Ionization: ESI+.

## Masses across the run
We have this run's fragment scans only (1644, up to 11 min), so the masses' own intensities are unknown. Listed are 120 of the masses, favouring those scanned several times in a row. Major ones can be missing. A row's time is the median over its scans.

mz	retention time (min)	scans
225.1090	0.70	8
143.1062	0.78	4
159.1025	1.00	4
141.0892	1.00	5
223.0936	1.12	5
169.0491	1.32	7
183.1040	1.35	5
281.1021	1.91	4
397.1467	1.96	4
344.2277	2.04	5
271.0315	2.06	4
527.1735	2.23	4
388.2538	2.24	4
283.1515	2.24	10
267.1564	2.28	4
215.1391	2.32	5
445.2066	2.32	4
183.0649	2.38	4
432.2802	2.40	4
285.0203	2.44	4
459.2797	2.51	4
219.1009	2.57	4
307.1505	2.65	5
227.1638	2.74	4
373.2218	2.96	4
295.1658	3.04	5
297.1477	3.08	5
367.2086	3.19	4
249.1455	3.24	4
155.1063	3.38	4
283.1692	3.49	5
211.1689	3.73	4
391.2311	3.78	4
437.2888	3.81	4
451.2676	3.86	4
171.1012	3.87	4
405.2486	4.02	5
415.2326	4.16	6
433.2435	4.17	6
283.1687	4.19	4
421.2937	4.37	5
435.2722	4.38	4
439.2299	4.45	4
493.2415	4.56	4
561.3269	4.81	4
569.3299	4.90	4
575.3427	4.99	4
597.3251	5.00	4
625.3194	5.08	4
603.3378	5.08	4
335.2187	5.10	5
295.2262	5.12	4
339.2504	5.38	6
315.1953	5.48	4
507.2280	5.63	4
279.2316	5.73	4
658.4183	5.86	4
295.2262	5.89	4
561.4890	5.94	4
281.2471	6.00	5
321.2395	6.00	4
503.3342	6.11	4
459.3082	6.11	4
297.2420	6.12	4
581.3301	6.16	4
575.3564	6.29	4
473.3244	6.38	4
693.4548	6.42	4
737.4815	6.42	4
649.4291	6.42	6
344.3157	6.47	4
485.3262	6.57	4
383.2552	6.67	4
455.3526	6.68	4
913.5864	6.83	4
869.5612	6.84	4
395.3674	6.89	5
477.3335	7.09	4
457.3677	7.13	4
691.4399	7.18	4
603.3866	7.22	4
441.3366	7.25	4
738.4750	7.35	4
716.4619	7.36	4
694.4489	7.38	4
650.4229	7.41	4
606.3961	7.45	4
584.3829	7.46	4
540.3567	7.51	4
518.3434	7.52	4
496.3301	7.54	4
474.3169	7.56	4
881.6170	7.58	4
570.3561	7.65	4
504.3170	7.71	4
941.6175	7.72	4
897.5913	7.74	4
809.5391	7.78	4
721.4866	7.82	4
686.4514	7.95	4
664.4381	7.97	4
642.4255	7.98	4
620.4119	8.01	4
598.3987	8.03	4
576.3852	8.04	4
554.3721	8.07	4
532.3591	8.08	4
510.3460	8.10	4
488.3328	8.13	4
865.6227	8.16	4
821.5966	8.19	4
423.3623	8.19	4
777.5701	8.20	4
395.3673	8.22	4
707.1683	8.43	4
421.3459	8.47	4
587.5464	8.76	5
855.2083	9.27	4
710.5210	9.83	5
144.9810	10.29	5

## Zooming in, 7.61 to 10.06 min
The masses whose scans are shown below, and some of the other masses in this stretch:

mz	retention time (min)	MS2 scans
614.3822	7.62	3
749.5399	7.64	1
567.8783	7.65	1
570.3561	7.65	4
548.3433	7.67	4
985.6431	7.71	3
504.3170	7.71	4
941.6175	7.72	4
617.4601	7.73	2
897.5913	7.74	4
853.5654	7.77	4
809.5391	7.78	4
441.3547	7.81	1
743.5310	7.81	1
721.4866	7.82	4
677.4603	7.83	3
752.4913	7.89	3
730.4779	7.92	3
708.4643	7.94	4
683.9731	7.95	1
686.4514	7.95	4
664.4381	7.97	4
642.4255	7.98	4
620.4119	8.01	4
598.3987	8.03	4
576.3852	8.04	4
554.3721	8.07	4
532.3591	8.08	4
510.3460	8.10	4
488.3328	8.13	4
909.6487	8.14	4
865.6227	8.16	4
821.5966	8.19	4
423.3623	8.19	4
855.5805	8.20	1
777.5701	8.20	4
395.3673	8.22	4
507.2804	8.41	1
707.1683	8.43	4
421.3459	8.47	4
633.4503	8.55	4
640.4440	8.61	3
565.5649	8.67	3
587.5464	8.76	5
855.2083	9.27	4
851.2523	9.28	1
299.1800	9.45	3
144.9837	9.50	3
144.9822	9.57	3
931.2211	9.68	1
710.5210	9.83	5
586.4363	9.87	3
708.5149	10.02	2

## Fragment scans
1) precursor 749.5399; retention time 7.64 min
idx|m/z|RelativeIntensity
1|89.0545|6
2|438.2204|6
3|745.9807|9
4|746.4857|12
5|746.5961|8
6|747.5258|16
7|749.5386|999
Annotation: Ion formula probably C38H78NaO12+. This ion alone may not settle the call.

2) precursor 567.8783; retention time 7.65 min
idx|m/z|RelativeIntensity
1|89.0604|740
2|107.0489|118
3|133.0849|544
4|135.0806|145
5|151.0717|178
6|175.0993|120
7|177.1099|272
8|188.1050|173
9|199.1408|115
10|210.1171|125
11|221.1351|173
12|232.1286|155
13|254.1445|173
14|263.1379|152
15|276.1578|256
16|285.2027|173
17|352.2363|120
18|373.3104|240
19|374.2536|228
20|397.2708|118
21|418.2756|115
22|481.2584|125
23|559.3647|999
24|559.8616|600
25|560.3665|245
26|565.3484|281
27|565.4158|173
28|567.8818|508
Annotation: Fragments with one fitting formula: 135.0806 C9H11O+, 107.0489 C7H7O+. Formula: undetermined. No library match.

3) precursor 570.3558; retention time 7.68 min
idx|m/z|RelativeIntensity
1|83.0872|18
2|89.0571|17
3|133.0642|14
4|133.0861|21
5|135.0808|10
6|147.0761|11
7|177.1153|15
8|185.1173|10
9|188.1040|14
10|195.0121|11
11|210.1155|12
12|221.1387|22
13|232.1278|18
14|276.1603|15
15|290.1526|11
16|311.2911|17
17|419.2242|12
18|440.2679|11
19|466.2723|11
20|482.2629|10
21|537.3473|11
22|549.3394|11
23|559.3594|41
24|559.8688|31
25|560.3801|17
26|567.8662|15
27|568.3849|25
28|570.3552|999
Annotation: Fragments with one fitting formula: 147.0761 C5H11N2O3+, 135.0808 C9H11O+, 133.0861 C6H13O3+. Commonly read as 133.0861 (polyethylene glycol unit), though other structures fit. Formula: undetermined. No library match.

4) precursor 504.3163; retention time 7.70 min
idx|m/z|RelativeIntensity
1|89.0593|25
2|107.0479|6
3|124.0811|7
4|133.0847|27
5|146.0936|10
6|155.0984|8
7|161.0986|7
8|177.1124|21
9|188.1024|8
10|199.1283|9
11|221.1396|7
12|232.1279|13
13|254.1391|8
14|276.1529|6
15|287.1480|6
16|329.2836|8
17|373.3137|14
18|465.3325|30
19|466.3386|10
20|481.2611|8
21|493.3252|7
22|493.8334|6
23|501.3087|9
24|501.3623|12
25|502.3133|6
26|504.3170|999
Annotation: Ion formula probably C25H46NO9+.

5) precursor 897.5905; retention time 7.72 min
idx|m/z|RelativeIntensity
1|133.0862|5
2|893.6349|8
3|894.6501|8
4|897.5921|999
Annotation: Ion formula probably C44H90KO15+. This ion alone may not settle the call.

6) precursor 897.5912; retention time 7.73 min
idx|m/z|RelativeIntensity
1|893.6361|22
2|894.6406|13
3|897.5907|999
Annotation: Ion formula probably C44H90KO15+. This ion alone may not settle the call.

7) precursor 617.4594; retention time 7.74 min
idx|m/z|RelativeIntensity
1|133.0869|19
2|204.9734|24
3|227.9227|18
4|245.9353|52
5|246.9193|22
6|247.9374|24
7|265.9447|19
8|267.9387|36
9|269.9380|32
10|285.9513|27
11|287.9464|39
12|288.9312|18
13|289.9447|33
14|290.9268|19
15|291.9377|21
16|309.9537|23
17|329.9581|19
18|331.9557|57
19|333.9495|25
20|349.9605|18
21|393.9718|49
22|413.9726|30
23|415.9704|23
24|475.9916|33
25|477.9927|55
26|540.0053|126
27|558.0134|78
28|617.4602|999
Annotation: Ion formula probably C32H66NaO9+. This ion alone may not settle the call.

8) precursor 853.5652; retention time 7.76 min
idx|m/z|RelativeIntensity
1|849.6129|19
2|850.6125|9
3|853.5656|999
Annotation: Ion formula probably C42H86KO14+. This ion alone may not settle the call.

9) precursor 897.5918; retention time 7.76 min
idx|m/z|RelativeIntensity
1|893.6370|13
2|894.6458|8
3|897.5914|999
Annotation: Ion formula probably C44H90KO15+. This ion alone may not settle the call.

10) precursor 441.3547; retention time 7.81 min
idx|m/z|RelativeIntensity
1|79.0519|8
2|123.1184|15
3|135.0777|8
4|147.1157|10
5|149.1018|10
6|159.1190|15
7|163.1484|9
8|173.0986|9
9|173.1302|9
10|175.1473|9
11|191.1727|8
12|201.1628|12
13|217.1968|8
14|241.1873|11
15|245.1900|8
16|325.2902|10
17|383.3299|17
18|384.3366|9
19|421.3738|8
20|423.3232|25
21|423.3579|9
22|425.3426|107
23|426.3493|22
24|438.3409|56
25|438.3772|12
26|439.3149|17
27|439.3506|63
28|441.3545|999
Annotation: Fragments with one fitting formula: 163.1484 C12H19+. Formula: undetermined. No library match.

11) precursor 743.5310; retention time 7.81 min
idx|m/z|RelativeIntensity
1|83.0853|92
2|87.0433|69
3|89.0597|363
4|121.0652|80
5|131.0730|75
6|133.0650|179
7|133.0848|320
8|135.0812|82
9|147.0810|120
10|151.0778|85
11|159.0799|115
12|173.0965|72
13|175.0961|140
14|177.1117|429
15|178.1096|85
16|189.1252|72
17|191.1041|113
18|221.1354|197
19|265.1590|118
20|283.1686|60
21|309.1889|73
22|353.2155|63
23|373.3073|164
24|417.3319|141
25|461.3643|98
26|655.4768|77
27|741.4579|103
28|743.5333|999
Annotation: Fragments with one fitting formula: 121.0652 C8H9O+, 89.0597 C4H9O2+, 87.0433 C4H7O2+, 83.0853 C6H11+. Commonly read as 89.0597 (polyethylene glycol unit), though other structures fit. Formula: undetermined. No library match.

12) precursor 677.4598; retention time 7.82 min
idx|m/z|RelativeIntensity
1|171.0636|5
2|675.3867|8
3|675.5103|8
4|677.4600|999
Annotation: Ion formula probably C34H70KO10+. This ion alone may not settle the call.

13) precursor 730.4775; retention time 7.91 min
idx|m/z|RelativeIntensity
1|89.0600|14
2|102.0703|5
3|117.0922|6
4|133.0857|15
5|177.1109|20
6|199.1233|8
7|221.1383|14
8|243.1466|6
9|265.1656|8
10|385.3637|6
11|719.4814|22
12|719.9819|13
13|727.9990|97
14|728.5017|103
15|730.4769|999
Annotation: Fragments with one fitting formula: 133.0857 C6H13O3+, 89.0600 C4H9O2+. Formula: undetermined. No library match.

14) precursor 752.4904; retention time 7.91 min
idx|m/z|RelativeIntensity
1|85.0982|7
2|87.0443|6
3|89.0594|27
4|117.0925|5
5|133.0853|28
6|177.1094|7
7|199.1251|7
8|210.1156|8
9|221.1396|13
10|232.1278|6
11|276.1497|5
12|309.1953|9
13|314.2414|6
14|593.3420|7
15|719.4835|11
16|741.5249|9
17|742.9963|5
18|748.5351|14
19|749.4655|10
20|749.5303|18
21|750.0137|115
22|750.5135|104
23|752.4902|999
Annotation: Fragments with one fitting formula: 89.0594 C4H9O2+, 87.0443 C4H7O2+. Commonly read as 89.0594 (polyethylene glycol unit), though other structures fit. Formula: undetermined. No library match.

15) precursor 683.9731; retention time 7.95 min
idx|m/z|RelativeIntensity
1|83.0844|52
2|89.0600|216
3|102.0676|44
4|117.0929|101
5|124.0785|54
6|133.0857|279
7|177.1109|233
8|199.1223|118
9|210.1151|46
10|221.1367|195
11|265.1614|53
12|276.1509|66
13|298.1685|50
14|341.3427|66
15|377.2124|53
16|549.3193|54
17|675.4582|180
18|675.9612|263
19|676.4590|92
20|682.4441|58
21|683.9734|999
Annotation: Fragments with one fitting formula: 133.0857 C6H13O3+, 89.0600 C4H9O2+. Commonly read as 133.0857 (polyethylene glycol unit), 89.0600 (polyethylene glycol unit), though other structures fit. Formula: undetermined. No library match.

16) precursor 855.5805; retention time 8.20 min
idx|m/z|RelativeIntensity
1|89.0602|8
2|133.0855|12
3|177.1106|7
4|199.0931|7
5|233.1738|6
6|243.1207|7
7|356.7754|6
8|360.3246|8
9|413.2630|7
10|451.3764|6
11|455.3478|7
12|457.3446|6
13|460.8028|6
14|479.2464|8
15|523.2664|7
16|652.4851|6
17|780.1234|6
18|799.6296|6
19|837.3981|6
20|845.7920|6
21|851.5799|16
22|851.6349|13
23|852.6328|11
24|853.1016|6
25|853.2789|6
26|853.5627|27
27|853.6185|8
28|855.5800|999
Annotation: Fragments with one fitting formula: 133.0855 C6H13O3+, 89.0602 C4H9O2+. Commonly read as 133.0855 (polyethylene glycol unit), 89.0602 (polyethylene glycol unit), though other structures fit. Formula: undetermined. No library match.

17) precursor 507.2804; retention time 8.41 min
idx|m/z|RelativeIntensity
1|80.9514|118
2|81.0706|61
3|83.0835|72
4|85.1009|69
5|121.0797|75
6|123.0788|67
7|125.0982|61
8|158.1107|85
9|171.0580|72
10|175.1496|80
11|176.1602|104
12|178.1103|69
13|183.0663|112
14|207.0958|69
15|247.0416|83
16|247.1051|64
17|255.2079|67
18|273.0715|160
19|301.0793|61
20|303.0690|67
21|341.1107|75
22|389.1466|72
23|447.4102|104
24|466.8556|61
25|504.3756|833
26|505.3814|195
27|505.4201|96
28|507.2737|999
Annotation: Fragments with one fitting formula: 85.1009 C6H13+. Formula: undetermined. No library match.

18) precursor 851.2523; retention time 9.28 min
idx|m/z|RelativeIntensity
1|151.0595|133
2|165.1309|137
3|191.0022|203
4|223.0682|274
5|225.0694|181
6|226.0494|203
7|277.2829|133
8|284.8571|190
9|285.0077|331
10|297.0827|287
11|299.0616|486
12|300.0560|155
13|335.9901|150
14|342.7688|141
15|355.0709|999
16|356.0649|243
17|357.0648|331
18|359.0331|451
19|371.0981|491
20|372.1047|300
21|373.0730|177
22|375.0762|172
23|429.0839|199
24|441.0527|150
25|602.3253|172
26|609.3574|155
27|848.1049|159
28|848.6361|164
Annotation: Ion formula probably C44H44NaO16+.
Peak formulas, by exact mass:
  151.0595 C5H11O5+
  285.0077 C7H9O12+
  299.0616 C9H15O11+
  356.0649 C20H13NaO5+•
  371.0981 C16H19O10+
  372.1047 C16H20O10+•
  373.0730 C13H18NaO11+
  429.0839 C12H22NaO15+

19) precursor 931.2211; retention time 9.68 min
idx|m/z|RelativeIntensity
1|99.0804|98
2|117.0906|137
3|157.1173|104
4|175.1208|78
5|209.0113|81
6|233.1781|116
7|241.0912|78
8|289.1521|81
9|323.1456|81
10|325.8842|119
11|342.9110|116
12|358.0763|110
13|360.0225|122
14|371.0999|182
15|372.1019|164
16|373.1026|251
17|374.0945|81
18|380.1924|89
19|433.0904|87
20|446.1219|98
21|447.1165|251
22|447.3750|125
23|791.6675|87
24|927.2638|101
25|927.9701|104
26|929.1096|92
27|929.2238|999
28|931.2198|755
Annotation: Fragments with one fitting formula: 117.0906 C6H13O2+, 99.0804 C6H11O+. Formula: undetermined. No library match.

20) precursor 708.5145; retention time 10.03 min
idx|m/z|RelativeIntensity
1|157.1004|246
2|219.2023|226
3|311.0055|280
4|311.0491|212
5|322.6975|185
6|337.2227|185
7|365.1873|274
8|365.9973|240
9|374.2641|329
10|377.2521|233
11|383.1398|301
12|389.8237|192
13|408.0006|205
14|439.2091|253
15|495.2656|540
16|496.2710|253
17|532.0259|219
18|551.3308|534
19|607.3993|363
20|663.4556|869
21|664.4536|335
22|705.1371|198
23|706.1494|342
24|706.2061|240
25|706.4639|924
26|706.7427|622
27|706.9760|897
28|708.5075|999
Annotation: Losses from the precursor: C2H7N to 663.4556. Fragments with one fitting formula: 157.1004 C12H13+. Formula: undetermined. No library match.

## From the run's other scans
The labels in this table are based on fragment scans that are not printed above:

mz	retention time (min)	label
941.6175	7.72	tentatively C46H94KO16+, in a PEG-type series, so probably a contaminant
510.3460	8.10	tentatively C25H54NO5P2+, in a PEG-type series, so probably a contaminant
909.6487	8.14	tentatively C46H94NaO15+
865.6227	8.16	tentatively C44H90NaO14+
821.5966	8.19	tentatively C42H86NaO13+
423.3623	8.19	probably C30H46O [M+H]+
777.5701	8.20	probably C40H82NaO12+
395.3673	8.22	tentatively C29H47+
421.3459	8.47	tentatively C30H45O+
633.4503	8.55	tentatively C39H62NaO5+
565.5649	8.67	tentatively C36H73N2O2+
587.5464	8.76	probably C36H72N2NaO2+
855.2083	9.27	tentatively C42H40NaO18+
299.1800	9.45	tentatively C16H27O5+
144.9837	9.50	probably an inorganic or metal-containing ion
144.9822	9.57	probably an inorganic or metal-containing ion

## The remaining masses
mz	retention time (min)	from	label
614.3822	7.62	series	probably an ethoxylated polymer, one of a series with steps of C2H4O
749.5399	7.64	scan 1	tentatively C38H78NaO12+
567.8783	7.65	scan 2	no label
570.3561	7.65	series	probably an ethoxylated polymer, one of a series with steps of C2H4O
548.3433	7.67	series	probably an ethoxylated polymer, one of a series with steps of C2H4O
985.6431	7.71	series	probably an ethoxylated polymer, one of a series with steps of C2H4O
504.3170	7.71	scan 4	tentatively C25H46NO9+, in a PEG-type series, so probably a contaminant
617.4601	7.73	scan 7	tentatively C32H66NaO9+
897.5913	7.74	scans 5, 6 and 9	tentatively C44H90KO15+, in a PEG-type series, so probably a contaminant
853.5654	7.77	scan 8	tentatively C42H86KO14+, in a PEG-type series, so probably a contaminant
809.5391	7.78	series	probably an ethoxylated polymer, one of a series with steps of C2H4O
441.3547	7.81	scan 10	no label
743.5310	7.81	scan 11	no label
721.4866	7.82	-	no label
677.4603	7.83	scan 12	tentatively C34H70KO10+
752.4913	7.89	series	probably an ethoxylated polymer, one of a series with steps of C2H4O
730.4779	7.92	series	probably an ethoxylated polymer, one of a series with steps of C2H4O
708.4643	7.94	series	probably an ethoxylated polymer, one of a series with steps of C2H4O
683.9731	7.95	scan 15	no label
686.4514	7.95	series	probably an ethoxylated polymer, one of a series with steps of C2H4O
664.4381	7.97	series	probably an ethoxylated polymer, one of a series with steps of C2H4O
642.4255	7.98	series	probably an ethoxylated polymer, one of a series with steps of C2H4O
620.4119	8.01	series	probably an ethoxylated polymer, one of a series with steps of C2H4O
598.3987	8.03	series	probably an ethoxylated polymer, one of a series with steps of C2H4O
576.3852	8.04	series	probably an ethoxylated polymer, one of a series with steps of C2H4O
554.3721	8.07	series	probably an ethoxylated polymer, one of a series with steps of C2H4O
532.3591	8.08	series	probably an ethoxylated polymer, one of a series with steps of C2H4O
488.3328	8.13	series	probably an ethoxylated polymer, one of a series with steps of C2H4O
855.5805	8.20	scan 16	no label
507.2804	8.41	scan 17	no label
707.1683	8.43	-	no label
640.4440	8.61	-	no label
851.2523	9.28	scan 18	tentatively C44H44NaO16+
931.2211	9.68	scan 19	no label
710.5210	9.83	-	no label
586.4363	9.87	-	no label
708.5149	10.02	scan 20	no label